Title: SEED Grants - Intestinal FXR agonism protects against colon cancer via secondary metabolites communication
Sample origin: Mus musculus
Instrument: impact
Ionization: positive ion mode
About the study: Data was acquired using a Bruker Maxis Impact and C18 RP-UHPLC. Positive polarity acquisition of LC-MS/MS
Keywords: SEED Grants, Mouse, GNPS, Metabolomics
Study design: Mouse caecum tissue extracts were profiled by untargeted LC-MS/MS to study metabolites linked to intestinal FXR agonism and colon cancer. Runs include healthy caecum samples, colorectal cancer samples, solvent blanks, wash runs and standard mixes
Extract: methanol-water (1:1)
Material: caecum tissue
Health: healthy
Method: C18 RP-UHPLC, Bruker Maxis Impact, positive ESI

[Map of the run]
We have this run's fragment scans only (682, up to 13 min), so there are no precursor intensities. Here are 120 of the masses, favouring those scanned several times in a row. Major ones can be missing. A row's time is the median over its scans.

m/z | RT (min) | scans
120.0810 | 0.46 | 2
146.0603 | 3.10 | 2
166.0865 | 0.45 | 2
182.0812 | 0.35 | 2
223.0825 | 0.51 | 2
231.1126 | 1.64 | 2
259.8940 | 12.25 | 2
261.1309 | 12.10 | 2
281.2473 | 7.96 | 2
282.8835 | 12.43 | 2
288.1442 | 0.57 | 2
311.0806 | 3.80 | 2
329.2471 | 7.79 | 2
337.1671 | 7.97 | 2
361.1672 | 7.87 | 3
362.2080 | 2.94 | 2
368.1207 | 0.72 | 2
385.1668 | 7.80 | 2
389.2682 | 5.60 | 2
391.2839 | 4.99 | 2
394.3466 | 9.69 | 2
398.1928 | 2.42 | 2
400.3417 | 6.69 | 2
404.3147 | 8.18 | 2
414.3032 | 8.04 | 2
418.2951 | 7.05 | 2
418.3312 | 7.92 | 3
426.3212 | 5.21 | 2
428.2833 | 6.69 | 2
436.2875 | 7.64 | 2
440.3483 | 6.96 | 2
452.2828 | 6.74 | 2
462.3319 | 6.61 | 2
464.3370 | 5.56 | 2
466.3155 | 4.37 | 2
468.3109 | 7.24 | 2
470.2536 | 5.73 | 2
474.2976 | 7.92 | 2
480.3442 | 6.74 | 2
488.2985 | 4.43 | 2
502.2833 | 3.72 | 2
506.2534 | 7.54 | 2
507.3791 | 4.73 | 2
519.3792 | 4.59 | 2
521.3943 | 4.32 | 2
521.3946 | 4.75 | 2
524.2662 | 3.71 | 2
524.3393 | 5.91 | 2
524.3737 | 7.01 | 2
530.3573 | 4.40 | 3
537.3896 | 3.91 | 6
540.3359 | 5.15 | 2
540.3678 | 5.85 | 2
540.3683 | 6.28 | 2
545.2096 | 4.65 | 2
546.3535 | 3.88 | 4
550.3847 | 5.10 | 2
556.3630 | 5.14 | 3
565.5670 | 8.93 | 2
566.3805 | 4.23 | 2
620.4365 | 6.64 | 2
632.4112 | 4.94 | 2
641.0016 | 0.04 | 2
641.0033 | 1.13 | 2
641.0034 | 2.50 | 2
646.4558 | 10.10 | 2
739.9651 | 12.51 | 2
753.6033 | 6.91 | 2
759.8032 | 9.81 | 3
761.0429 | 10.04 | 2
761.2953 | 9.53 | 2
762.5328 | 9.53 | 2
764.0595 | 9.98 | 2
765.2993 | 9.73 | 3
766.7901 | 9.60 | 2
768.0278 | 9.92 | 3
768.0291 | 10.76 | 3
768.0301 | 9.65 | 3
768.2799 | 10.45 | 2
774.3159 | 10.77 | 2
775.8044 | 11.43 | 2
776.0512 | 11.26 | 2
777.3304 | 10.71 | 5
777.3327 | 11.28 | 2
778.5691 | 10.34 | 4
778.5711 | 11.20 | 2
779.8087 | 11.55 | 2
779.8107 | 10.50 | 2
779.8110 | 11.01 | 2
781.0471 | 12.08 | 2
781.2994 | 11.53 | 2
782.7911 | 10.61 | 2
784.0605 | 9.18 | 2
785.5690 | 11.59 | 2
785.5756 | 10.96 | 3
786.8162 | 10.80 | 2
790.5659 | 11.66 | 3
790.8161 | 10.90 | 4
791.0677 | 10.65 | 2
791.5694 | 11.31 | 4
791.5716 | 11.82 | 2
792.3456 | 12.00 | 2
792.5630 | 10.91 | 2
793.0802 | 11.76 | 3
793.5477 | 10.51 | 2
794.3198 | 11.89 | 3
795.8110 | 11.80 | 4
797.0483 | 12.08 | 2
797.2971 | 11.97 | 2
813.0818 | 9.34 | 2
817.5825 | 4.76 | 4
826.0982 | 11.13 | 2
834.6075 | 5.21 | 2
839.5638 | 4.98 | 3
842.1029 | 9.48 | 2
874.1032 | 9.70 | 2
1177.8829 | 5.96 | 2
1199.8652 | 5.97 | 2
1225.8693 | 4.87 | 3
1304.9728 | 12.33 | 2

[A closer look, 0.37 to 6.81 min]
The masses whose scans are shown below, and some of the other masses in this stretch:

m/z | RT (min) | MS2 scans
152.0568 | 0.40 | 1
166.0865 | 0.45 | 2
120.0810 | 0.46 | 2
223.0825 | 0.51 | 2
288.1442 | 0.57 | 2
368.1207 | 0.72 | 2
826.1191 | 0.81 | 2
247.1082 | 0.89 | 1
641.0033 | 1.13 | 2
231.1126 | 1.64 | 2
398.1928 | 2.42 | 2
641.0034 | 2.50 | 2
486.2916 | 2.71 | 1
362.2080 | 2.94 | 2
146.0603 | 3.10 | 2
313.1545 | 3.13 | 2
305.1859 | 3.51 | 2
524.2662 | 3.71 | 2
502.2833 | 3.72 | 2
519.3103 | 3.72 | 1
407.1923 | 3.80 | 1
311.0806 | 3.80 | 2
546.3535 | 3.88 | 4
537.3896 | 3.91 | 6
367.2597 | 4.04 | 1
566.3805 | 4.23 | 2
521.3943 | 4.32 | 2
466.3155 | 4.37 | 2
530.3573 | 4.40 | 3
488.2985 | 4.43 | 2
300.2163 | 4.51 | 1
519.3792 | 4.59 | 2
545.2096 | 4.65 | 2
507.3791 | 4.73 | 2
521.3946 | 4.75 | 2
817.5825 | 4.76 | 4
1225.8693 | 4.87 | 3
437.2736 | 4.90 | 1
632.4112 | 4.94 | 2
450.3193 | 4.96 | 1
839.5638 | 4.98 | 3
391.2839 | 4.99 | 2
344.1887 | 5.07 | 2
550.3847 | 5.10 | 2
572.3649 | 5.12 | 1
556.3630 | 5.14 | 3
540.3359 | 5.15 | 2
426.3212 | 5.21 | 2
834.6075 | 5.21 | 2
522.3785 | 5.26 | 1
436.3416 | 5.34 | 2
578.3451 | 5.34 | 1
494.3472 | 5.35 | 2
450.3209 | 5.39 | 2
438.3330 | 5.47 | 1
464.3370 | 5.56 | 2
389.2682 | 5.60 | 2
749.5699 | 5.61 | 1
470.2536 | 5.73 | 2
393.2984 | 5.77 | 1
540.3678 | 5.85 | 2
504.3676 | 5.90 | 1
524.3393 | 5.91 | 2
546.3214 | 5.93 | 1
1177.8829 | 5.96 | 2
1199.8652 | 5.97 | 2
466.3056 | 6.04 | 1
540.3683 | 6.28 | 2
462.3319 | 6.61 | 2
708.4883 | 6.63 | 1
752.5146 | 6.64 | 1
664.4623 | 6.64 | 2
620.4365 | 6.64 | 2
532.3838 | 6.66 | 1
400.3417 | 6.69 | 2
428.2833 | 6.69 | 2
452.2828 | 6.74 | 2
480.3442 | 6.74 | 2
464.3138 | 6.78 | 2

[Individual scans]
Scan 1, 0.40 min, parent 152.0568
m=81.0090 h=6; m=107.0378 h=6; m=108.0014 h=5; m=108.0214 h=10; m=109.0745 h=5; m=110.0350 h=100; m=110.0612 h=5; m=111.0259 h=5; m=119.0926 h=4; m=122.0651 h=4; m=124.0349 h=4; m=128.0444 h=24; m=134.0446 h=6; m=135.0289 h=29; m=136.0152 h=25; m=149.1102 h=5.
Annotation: The ion is C5H6N5O+. Confidence 0.98. Likely class: Imidazopyrimidines. A better scan would help confirm this.
Annotated peaks: 110.0350 C4H4N3O+ (CH2N2 lost) | 81.0090 C3HN2O+ (C2H5N3 lost)

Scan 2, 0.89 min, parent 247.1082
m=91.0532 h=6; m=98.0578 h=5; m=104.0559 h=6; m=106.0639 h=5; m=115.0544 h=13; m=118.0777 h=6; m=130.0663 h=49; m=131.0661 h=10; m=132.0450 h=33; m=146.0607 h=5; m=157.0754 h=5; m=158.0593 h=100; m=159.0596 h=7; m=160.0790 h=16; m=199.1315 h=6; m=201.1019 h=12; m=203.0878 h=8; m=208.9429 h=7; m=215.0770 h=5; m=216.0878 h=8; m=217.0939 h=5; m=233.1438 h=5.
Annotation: The ion is C13H15N2O3+. A better scan would help confirm this. Confidence 0.98.
Annotated peaks: 201.1019 C12H13N2O+ (CH2O2 lost) | 158.0593 C10H8NO+ (C3H7NO2 lost) | 157.0754 C10H9N2+ (C3H6O3 lost) | 146.0607 C9H8NO+ (C4H7NO2 lost) | 132.0450 C8H6NO+ (C5H9NO2 lost) | 115.0544 C9H7+ (C4H8N2O3 lost)

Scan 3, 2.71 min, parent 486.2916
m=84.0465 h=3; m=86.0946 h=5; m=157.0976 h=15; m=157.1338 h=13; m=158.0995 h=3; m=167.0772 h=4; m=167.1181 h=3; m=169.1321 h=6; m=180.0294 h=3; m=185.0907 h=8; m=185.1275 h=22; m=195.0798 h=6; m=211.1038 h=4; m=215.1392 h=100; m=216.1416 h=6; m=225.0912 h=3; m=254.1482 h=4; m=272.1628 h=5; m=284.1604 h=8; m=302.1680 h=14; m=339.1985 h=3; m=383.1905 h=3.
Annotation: Ion C22H40N5O7+, likely [M+H]+ of C22H39N5O7; structure open. Confidence 0.83. Likely class: Polypeptides. A better scan would help confirm this.
Annotated peaks: 302.1680 C8H24N5O7+ (C14H16 lost) | 284.1604 C13H22N3O4+ | 215.1392 C10H19N2O3+ | 195.0798 C14H11O+ | 157.1338 C8H17N2O+ | 157.0976 C7H13N2O2+

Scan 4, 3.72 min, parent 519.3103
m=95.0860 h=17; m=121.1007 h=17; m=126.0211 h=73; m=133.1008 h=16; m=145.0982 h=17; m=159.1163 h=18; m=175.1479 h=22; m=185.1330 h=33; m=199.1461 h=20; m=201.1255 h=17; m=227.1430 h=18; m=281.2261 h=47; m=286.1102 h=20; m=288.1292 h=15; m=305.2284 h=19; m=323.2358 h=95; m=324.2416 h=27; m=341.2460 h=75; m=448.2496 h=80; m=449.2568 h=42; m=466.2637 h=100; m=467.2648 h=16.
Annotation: [M+NH4]+ of C25H43NO7S; probably CC(CC(=O)NCCS(=O)(=O)O)C1CCC2C3C(O)CC4CC(O)CCC4(C)C3CC(O)C12C or a near isomer. Confidence 0.79. Likely class: Steroids and steroid derivatives.
Annotated peaks: 466.2637 C25H40NO5S+ (2 H2O + NH3 lost) | 449.2568 C22H41O7S+ (C3H6N2 lost) | 323.2358 C15H35N2O3S+ (C10H12O4 lost) | 286.1102 C13H20NO4S+ | 281.2261 C21H29+ | 227.1430 C16H19O+ | 185.1330 C14H17+ | 175.1479 C13H19+ | 159.1163 C12H15+ | 145.0982 C6H13N2O2+ | 133.1008 C10H13+ | 121.1007 C9H13+ | 95.0860 C7H11+
Chance of each structure for C25H43NO7S [M+NH4]+: CC(CC(=O)NCCS(=O)(=O)O)C1CCC2C3C(O)CC4CC(O)CCC4(C)C3CC(O)C12C: 0.12 | something else: 0.88

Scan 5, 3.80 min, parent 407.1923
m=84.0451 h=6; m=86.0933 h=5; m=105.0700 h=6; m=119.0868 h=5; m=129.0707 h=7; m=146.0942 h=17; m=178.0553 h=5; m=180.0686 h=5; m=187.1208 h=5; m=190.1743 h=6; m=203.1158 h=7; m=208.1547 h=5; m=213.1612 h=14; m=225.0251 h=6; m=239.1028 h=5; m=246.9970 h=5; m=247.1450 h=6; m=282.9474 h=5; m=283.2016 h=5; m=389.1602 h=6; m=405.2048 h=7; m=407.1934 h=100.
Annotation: By mass alone: 129.0707 C10H9+, 105.0700 C8H9+, 84.0451 C4H6NO+. Often a marker: 84.0451 (glutamate or glutamine fragment); isomers are possible. No formula scored well. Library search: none.

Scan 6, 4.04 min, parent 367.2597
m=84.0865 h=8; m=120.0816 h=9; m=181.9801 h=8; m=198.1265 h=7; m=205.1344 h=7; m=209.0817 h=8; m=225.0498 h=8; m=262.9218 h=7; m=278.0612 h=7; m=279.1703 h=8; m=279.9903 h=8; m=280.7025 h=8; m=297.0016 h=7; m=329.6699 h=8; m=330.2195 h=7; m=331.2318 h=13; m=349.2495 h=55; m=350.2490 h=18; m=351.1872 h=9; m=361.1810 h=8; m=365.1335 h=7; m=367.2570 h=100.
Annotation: Mass differences fit H2O to 349.2495. By mass alone: 120.0816 C8H10N+. Often a marker: 120.0816 (phenylalanine immonium); isomers are possible. No formula scored well. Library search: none.

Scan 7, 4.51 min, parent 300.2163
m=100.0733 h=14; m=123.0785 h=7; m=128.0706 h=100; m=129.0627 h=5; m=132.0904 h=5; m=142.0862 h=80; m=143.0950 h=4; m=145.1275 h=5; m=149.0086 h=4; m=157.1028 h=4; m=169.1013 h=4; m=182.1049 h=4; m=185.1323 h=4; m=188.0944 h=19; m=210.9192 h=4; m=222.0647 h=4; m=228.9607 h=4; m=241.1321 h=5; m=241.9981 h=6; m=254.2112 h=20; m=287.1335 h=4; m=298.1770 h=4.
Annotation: Best ion formula, uncertain: C16H30NO4+. A better scan would help confirm this. Confidence 0.84.
Annotated peaks: 254.2112 C15H28NO2+ (CH2O2 lost) | 185.1323 C14H17+ | 142.0862 C7H12NO2+ (C9H18O2 lost) | 128.0706 C6H10NO2+ (C10H20O2 lost)

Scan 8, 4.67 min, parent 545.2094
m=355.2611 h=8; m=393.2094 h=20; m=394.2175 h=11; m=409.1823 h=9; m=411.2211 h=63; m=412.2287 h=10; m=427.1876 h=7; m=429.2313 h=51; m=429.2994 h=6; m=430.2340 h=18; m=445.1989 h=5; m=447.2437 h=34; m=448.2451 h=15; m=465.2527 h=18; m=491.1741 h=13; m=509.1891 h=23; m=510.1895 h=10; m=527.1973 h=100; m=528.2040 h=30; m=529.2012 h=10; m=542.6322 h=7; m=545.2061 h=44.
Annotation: Mass differences fit 2 H2O to 509.1891, SO3 to 465.2527. No formula scored well. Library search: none.

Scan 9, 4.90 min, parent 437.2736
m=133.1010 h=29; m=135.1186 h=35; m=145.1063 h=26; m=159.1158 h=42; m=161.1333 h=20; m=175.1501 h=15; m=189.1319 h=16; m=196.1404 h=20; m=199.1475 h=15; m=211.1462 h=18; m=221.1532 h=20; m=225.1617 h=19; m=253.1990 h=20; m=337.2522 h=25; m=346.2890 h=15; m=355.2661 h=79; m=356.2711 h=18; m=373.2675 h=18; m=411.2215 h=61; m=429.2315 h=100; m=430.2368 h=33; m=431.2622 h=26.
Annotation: By mass alone: 161.1333 C12H17+, 133.1010 C10H13+. No formula scored well. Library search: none.

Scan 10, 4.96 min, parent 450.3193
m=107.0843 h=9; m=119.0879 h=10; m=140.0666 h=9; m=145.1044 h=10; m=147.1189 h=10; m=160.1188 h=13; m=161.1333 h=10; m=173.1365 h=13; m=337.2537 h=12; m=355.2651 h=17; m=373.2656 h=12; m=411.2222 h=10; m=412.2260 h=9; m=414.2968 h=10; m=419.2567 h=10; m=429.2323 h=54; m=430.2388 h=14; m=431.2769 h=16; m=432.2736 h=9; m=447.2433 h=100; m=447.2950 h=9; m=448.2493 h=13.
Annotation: Best ion formula, uncertain: C26H44NO5+. A better scan would help confirm this. Some main peaks are unassigned, so the spectrum may be mixed.

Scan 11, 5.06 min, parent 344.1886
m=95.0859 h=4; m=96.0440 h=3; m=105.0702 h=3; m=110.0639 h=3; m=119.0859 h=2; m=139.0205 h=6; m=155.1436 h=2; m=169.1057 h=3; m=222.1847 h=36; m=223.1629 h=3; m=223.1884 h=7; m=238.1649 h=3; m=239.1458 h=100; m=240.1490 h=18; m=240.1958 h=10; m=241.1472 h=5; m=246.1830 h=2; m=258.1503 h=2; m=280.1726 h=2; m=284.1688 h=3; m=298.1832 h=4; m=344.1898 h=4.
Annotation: Best ion formula, uncertain: C17H30NO4S+. Confidence 0.57.
Annotated peaks: 344.1898 C17H30NO4S+ (precursor) | 240.1958 C14H26NO2+ (C3H4O2S lost) | 239.1458 C14H23OS+ (C3H7NO3 lost) | 222.1847 C14H24NO+ (C3H6O3S lost) | 139.0205 C7H7OS+ | 95.0859 C7H11+

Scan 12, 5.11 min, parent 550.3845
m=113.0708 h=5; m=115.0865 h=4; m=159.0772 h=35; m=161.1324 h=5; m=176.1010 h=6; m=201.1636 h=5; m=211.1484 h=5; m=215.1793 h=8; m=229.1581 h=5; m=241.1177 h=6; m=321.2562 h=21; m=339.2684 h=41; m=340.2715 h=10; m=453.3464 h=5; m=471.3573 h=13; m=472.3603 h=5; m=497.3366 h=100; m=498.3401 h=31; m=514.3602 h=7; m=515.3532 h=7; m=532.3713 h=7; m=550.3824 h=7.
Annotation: Neutral formula C30H51N3O6 ([M+H]+); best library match Citrulline-DCA, SMILES C12CC(O)C3(C)C(C(C)CCC(=O)NC(CCCNC(N)=O)C(=O)O)CCC3C1CCC1CC(O)CCC12C. Alternative with the same formula: Citrulline-UDCA (CC(CCC(=O)NC(CCCNC(N)=O)C(=O)O)C1CCC2C3C(O)CC4CC(O)CCC4(C)C3CCC12C).
Annotated peaks: 550.3824 C30H52N3O6+ (precursor) | 497.3366 C30H45N2O4+ (2 H2O + NH3 lost) | 471.3573 C29H47N2O3+ (CH5NO3 lost) | 453.3464 C29H45N2O2+ | 339.2684 C24H35O+ | 241.1177 C11H17N2O4+ | 229.1581 C16H21O+ | 215.1793 C16H23+ | 211.1484 C16H19+ | 201.1636 C15H21+ | 161.1324 C12H17+ | 159.0772 C6H11N2O3+ | 115.0865 C5H11N2O+ | 113.0708 C5H9N2O+

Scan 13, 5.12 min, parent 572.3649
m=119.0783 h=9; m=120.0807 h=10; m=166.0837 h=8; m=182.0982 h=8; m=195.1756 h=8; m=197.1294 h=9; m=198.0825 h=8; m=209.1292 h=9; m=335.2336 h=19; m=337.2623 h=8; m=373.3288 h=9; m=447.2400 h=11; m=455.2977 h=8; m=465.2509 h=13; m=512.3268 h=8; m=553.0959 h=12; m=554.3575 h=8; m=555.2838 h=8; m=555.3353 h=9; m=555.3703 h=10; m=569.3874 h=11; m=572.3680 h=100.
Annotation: Appears at about the same time as scan 12, and together they fit one molecule, C30H51N3O6, as [M+H]+ there and [M+Na]+ here. So this ion is probably C30H51N3NaO6+.

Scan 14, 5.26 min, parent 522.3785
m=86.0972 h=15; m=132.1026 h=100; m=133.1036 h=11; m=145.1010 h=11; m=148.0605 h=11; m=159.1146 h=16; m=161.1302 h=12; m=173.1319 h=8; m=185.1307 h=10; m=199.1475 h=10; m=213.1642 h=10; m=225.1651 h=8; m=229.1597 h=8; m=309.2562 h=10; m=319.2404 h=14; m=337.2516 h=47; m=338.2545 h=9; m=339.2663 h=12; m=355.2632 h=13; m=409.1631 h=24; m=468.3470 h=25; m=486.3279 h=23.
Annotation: Ion C30H52NO6+, likely [M+H]+ of C30H51NO6; structure open. Some main peaks are unassigned, so the spectrum may be mixed.

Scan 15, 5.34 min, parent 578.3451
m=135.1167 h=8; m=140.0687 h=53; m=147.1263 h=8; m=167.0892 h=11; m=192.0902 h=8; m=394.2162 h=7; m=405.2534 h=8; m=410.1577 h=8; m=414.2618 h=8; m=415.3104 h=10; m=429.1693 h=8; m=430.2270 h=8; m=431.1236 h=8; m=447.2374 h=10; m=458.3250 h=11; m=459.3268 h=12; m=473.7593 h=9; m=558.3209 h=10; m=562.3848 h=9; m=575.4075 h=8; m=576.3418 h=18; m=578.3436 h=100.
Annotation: Best ion formula, uncertain: C33H49NNaO6+. This ion alone may not settle the call.

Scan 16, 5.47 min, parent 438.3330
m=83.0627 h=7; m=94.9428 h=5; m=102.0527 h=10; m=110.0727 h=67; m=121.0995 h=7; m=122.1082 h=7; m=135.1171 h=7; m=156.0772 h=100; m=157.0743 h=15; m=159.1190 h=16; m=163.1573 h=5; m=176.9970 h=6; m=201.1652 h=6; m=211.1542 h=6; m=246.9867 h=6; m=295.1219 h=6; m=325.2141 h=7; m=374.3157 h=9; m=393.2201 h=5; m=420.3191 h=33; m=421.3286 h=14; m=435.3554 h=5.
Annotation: Ion C24H44N3O4+, likely [M+H]+ of C24H43N3O4; structure open. Confidence 0.77. Likely class: Carboxylic acids and derivatives.
Annotated peaks: 421.3286 C24H43N3O3+• | 374.3157 C23H40N3O+ (CH2O2 + H2O lost) | 325.2141 C17H29N2O4+ (C7H15N lost) | 156.0772 C6H10N3O2+ | 135.1171 C10H15+
Chance of each structure for C24H43N3O4 [M+H]+: CCCCCCCCCCCCCCCC(O)CC(=O)NC(Cc1cnc[nH]1)C(=O)O (in silico): 0.12 | CCCCCCCCCCCCCCCCC(O)C(=O)NC(Cc1cnc[nH]1)C(=O)O (in silico): 0.06 | something else: 0.82

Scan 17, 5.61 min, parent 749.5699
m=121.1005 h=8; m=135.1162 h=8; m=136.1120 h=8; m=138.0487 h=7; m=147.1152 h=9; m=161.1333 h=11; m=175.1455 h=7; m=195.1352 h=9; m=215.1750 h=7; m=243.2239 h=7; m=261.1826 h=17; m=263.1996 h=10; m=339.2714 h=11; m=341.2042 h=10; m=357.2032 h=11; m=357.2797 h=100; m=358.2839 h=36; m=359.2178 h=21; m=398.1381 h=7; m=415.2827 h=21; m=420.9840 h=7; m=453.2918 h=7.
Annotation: By mass alone: 161.1333 C12H17+, 136.1120 C9H14N+. No formula scored well. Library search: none.

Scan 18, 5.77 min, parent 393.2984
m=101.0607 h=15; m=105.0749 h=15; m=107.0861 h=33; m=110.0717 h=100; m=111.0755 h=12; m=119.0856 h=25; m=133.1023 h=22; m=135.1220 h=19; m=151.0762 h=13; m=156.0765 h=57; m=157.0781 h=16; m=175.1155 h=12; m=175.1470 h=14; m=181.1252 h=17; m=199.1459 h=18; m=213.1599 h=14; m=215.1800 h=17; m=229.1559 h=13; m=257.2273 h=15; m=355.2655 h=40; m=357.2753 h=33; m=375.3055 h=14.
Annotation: By mass alone: 156.0765 C6H10N3O2+, 151.0762 C9H11O2+, 119.0856 C9H11+, 110.0717 C5H8N3+, 107.0861 C8H11+. Often a marker: 110.0717 (histidine immonium); isomers are possible. No formula scored well. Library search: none.

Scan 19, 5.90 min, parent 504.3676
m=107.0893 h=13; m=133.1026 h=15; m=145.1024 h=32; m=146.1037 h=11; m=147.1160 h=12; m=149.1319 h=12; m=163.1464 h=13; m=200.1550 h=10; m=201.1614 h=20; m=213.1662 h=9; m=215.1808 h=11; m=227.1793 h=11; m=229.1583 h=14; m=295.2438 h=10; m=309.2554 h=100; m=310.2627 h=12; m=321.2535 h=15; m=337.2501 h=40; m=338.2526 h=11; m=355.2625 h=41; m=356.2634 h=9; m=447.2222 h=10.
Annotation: The ion is C30H50NO5+. A better scan would help confirm this.

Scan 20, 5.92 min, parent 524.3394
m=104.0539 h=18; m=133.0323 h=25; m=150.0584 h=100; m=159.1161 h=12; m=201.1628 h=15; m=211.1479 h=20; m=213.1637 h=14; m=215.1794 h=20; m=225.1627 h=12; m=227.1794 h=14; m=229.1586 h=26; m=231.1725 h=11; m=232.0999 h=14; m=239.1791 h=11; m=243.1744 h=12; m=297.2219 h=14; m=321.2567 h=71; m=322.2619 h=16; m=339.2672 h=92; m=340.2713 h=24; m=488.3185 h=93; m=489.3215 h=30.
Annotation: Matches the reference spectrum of Met-DCA. Formula C29H49NO5S, ion [M+H]+, structure CSCCC(NC(=O)CCC(C)C1CCC2C3CCC4CC(O)CCC4(C)C3CC(O)C12C)C(=O)O.
Annotated peaks: 488.3185 C29H46NO3S+ (2 H2O lost) | 339.2672 C24H35O+ | 297.2219 C21H29O+ | 243.1744 C17H23O+ | 239.1791 C18H23+ | 232.0999 C10H18NO3S+ (piece *C(C)CCC(=O)NC(CCSC)C(=O)O) | 229.1586 C16H21O+ | 227.1794 C17H23+ | 215.1794 C16H23+ | 213.1637 C16H21+ | 211.1479 C16H19+ | 159.1161 C12H15+ | 150.0584 C5H12NO2S+ (piece *NC(CCSC)C(=O)O) | 133.0323 C5H9O2S+ (piece *C(CCSC)C(=O)O) | 104.0539 C4H10NS+

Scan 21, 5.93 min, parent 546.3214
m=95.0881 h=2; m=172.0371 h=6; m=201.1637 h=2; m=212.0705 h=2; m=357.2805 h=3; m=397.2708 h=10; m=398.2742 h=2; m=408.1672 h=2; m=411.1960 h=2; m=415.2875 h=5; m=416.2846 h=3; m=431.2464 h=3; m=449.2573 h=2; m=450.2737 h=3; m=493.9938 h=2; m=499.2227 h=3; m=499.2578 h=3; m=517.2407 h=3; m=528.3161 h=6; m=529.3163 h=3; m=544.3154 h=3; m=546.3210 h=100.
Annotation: Elutes with scan 20, and together they fit one molecule, C29H49NO5S, as [M+H]+ there and [M+Na]+ here. That would make the ion C29H49NNaO5S+.
Annotated peaks: 449.2573 C23H40NNaO4S+• | 431.2464 C23H38NNaO3S+• | 416.2846 C22H42NO4S+ (C7H7NaO lost) | 397.2708 C24H38NaO3+ (C5H11NO2S lost) | 357.2805 C24H37O2+ (C5H12NNaO3S lost) | 212.0705 C13H10NO2+ | 201.1637 C15H21+ | 172.0371 C8H7NNaO2+

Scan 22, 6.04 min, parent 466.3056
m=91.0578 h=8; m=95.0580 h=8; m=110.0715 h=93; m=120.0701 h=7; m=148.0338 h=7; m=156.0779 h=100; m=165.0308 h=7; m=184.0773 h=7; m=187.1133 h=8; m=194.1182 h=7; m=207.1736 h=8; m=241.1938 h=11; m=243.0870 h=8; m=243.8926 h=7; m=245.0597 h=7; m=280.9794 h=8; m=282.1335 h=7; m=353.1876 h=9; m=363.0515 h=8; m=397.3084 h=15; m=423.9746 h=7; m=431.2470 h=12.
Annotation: Tentatively His-C22:6, CCC=CCC=CCC=CCC=CCC=CCC=CCCC(=O)NC(Cc1ncc[nH]1)C(=O)O or a related isomer (C28H39N3O3, [M+H]+). Confidence 0.56. Likely class: Carboxylic acids and derivatives.
Annotated peaks: 397.3084 C25H39N3O+• | 353.1876 C21H25N2O3+ (C7H15N lost) | 245.0597 C17H9O2+ | 194.1182 C11H16NO2+ | 156.0779 C6H10N3O2+ | 110.0715 C5H8N3+

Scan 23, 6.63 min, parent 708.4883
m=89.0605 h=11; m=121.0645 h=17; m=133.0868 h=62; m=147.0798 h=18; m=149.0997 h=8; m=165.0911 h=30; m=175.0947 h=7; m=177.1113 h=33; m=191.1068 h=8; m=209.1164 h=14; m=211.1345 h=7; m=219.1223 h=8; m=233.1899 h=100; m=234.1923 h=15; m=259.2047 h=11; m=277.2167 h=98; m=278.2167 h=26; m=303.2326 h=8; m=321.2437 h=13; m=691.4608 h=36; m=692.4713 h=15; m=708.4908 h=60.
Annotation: Ion C36H70NO12+, likely [M+NH4]+ of C36H66O12; structure open. Confidence 0.87.
Annotated peaks: 708.4908 C36H70NO12+ (precursor) | 691.4608 C36H67O12+ (NH3 lost) | 321.2437 C20H33O3+ | 303.2326 C20H31O2+ | 277.2167 C18H29O2+ | 233.1899 C16H25O+ | 219.1223 C10H19O5+ | 191.1068 C12H15O2+ | 165.0911 C10H13O2+ | 147.0798 C10H11O+ | 133.0868 C6H13O3+ | 121.0645 C8H9O+ | 89.0605 C4H9O2+
Chance of each structure for C36H66O12 [M+NH4]+: Octoxynol-11, CC(C)(C)CC(C)(C)c1ccc(OCCOCCOCCOCCOCCOCCOCCOCCOCCOCCOCCO)cc1: 0.44 | CCCCCCCCc1ccc(OCCOCCOCCOCCOCCOCCOCCOCCOCCOCCOCCO)cc1: 0.20 | something else: 0.36

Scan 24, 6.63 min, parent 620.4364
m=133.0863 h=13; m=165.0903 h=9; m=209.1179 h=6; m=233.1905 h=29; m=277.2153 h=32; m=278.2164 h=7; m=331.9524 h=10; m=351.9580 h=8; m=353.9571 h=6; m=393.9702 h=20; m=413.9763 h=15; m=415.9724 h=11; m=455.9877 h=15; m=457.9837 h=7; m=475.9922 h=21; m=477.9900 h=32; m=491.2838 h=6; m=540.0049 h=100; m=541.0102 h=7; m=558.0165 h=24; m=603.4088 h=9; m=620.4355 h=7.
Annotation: The ion is C32H62NO10+. A better scan would help confirm this. Some main peaks are unassigned, so the spectrum may be mixed.

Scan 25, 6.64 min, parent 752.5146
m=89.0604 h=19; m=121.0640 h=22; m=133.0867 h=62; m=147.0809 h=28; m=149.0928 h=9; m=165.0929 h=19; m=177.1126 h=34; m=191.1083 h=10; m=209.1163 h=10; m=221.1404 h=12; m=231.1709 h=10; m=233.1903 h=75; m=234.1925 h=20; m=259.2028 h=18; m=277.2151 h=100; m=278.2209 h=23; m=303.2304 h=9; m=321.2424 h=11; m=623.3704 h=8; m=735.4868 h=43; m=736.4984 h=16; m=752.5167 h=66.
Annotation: Ion C38H74NO13+, likely [M+NH4]+ of C38H70O13; structure open. Confidence 0.97.
Annotated peaks: 752.5167 C38H74NO13+ (precursor) | 735.4868 C38H71O13+ (NH3 lost) | 321.2424 C20H33O3+ | 233.1903 C16H25O+ | 221.1404 C13H19NO2+• | 177.1126 C8H17O4+ | 147.0809 C10H11O+ | 133.0867 C6H13O3+ | 121.0640 C8H9O+ | 89.0604 C4H9O2+
Chance of each structure for C38H70O13 [M+NH4]+: CC(C)(C)CC(C)(C)c1ccc(OCCOCCOCCOCCOCCOCCOCCOCCOCCOCCOCCOCCO)cc1: 0.48 | CCCCCCCCc1ccc(OCCOCCOCCOCCOCCOCCOCCOCCOCCOCCOCCOCCO)cc1: 0.12 | something else: 0.40

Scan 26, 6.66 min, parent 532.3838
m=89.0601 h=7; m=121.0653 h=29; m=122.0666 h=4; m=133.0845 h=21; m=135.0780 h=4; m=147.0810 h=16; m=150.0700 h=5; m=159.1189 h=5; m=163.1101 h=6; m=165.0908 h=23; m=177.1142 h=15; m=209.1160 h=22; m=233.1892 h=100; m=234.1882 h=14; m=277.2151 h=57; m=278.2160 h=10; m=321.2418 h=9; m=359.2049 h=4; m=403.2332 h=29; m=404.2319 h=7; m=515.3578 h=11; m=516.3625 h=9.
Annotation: Best ion formula, uncertain: C28H54NO8+. This ion alone may not settle the call.

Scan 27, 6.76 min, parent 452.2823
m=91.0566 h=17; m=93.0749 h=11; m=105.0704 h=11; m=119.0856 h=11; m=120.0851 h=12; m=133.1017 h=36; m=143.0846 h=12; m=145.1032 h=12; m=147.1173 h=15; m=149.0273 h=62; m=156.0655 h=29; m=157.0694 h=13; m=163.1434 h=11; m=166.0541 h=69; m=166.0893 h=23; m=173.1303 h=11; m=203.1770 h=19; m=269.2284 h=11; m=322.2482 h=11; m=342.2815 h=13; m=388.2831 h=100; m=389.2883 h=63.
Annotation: Ion C25H42NO4S+, likely [M+H]+ of C25H41NO4S; structure open.

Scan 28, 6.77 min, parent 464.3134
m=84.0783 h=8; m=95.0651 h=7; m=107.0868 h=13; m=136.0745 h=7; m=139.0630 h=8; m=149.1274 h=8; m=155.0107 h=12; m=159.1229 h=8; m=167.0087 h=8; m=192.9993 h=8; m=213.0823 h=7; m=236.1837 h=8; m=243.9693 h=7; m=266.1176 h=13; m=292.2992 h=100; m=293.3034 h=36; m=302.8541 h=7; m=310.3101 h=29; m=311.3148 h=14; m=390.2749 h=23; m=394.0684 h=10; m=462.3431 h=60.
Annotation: Probably LPE O-18:2, C23H46NO6P, as [M+H]+.

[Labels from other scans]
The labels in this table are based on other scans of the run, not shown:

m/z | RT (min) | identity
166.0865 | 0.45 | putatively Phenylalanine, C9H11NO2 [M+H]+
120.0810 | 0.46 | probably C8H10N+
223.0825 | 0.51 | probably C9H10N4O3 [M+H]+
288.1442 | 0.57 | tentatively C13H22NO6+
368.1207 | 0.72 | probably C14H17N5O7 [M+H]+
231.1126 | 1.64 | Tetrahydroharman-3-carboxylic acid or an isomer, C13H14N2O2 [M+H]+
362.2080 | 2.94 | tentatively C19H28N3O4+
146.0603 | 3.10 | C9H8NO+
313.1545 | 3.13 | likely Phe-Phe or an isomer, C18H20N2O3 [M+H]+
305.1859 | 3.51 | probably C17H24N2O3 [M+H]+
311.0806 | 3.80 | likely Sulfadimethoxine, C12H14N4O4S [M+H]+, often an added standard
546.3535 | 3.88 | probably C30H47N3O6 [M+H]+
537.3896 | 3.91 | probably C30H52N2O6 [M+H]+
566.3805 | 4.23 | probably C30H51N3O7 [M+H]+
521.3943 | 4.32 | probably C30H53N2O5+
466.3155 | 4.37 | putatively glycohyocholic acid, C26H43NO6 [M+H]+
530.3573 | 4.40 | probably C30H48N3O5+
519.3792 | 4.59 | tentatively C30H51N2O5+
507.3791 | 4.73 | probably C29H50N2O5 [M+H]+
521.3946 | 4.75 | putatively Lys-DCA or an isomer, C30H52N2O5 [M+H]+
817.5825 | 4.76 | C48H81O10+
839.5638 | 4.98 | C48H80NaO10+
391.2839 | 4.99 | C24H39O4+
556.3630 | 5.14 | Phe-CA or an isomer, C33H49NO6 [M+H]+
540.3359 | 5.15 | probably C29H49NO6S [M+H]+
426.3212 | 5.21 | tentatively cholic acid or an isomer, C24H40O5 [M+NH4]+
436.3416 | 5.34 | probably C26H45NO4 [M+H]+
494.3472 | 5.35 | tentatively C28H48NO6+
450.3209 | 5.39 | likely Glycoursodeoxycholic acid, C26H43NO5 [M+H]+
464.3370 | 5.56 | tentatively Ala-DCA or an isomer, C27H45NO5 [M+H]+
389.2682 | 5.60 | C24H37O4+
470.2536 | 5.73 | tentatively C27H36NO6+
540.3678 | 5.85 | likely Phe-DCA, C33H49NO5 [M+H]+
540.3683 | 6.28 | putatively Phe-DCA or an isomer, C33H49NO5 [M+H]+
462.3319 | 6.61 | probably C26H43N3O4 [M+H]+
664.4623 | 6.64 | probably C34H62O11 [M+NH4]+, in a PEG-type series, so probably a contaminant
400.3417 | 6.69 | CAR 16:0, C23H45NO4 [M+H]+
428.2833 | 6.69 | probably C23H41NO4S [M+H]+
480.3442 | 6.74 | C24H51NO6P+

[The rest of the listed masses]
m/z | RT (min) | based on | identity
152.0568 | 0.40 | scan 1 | probably C5H6N5O+
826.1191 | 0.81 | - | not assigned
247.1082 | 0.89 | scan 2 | probably C13H15N2O3+
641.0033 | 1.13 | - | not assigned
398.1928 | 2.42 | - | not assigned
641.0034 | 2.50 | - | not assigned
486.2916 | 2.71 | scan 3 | probably C22H39N5O7 [M+H]+
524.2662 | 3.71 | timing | probably [M+Na]+ of the molecule that gives 519.3103 (C25H43NO7S)
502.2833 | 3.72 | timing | probably [M+H]+ of the molecule that gives 519.3103 (C25H43NO7S)
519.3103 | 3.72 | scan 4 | likely CC(CC(=O)NCCS(=O)(=O)O)C1CCC2C3C(O)CC4CC(O)CCC4(C)C3CC(O)C12C or an isomer, C25H43NO7S [M+NH4]+
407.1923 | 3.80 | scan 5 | not assigned
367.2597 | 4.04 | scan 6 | not assigned
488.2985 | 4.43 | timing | probably [M+Na]+ of the molecule that gives 466.3155 (putatively glycohyocholic acid)
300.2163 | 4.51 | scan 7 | tentatively C16H30NO4+
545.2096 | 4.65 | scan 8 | not assigned
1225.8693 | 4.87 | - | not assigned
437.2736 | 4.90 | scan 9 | not assigned
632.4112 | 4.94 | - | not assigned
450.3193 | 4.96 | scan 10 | tentatively C26H44NO5+ (the spectrum may be mixed)
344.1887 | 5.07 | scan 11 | tentatively C17H30NO4S+
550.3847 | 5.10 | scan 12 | putatively Citrulline-DCA or an isomer, C30H51N3O6 [M+H]+
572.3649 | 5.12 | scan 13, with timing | probably [M+Na]+ of the molecule that gives 550.3847 (putatively Citrulline-DCA or an isomer)
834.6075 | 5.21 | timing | probably [2M+NH4]+ of the molecule that gives 426.3212 (tentatively cholic acid or an isomer)
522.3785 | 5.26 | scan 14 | probably C30H51NO6 [M+H]+ (the spectrum may be mixed)
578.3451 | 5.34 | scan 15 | tentatively C33H49NNaO6+
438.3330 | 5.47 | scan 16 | probably C24H43N3O4 [M+H]+
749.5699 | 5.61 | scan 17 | not assigned
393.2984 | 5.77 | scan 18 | not assigned
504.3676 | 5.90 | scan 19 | probably C30H50NO5+
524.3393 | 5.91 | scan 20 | putatively Met-DCA, C29H49NO5S [M+H]+
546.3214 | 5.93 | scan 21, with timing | probably [M+Na]+ of the molecule that gives 524.3393 (putatively Met-DCA)
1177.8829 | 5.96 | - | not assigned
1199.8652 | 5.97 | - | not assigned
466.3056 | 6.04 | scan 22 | tentatively His-C22:6 or an isomer, C28H39N3O3 [M+H]+
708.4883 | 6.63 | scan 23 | probably C36H66O12 [M+NH4]+, in a PEG-type series, so probably a contaminant
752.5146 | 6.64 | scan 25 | probably C38H70O13 [M+NH4]+, in a PEG-type series, so probably a contaminant
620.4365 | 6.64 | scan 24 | probably C32H62NO10+ (the spectrum may be mixed), in a PEG-type series, so probably a contaminant
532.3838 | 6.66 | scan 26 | tentatively C28H54NO8+, in a PEG-type series, so probably a contaminant
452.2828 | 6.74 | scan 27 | probably C25H41NO4S [M+H]+
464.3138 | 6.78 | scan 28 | likely LPE O-18:2, C23H46NO6P [M+H]+

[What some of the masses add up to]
- At 3.72 min, 3 masses probably come from one molecule, likely CC(CC(=O)NCCS(=O)(=O)O)C1CCC2C3C(O)CC4CC(O)CCC4(C)C3CC(O)C12C or an isomer (C25H43NO7S): 519.3103 [M+NH4]+, 502.2833 [M+H]+ and 524.2662 [M+Na]+.
- At 4.37 min, 2 masses probably come from one molecule, putatively glycohyocholic acid (C26H43NO6): 466.3155 [M+H]+ and 488.2985 [M+Na]+.
- At 5.10 min, 2 masses probably come from one molecule, putatively Citrulline-DCA or an isomer (C30H51N3O6): 550.3847 [M+H]+ and 572.3649 [M+Na]+.
- At 5.21 min, 2 masses probably come from one molecule, tentatively cholic acid or an isomer (C24H40O5): 426.3212 [M+NH4]+ and 834.6075 [2M+NH4]+.
- At 5.91 min, 2 masses probably come from one molecule, putatively Met-DCA (C29H49NO5S): 524.3393 [M+H]+ and 546.3214 [M+Na]+.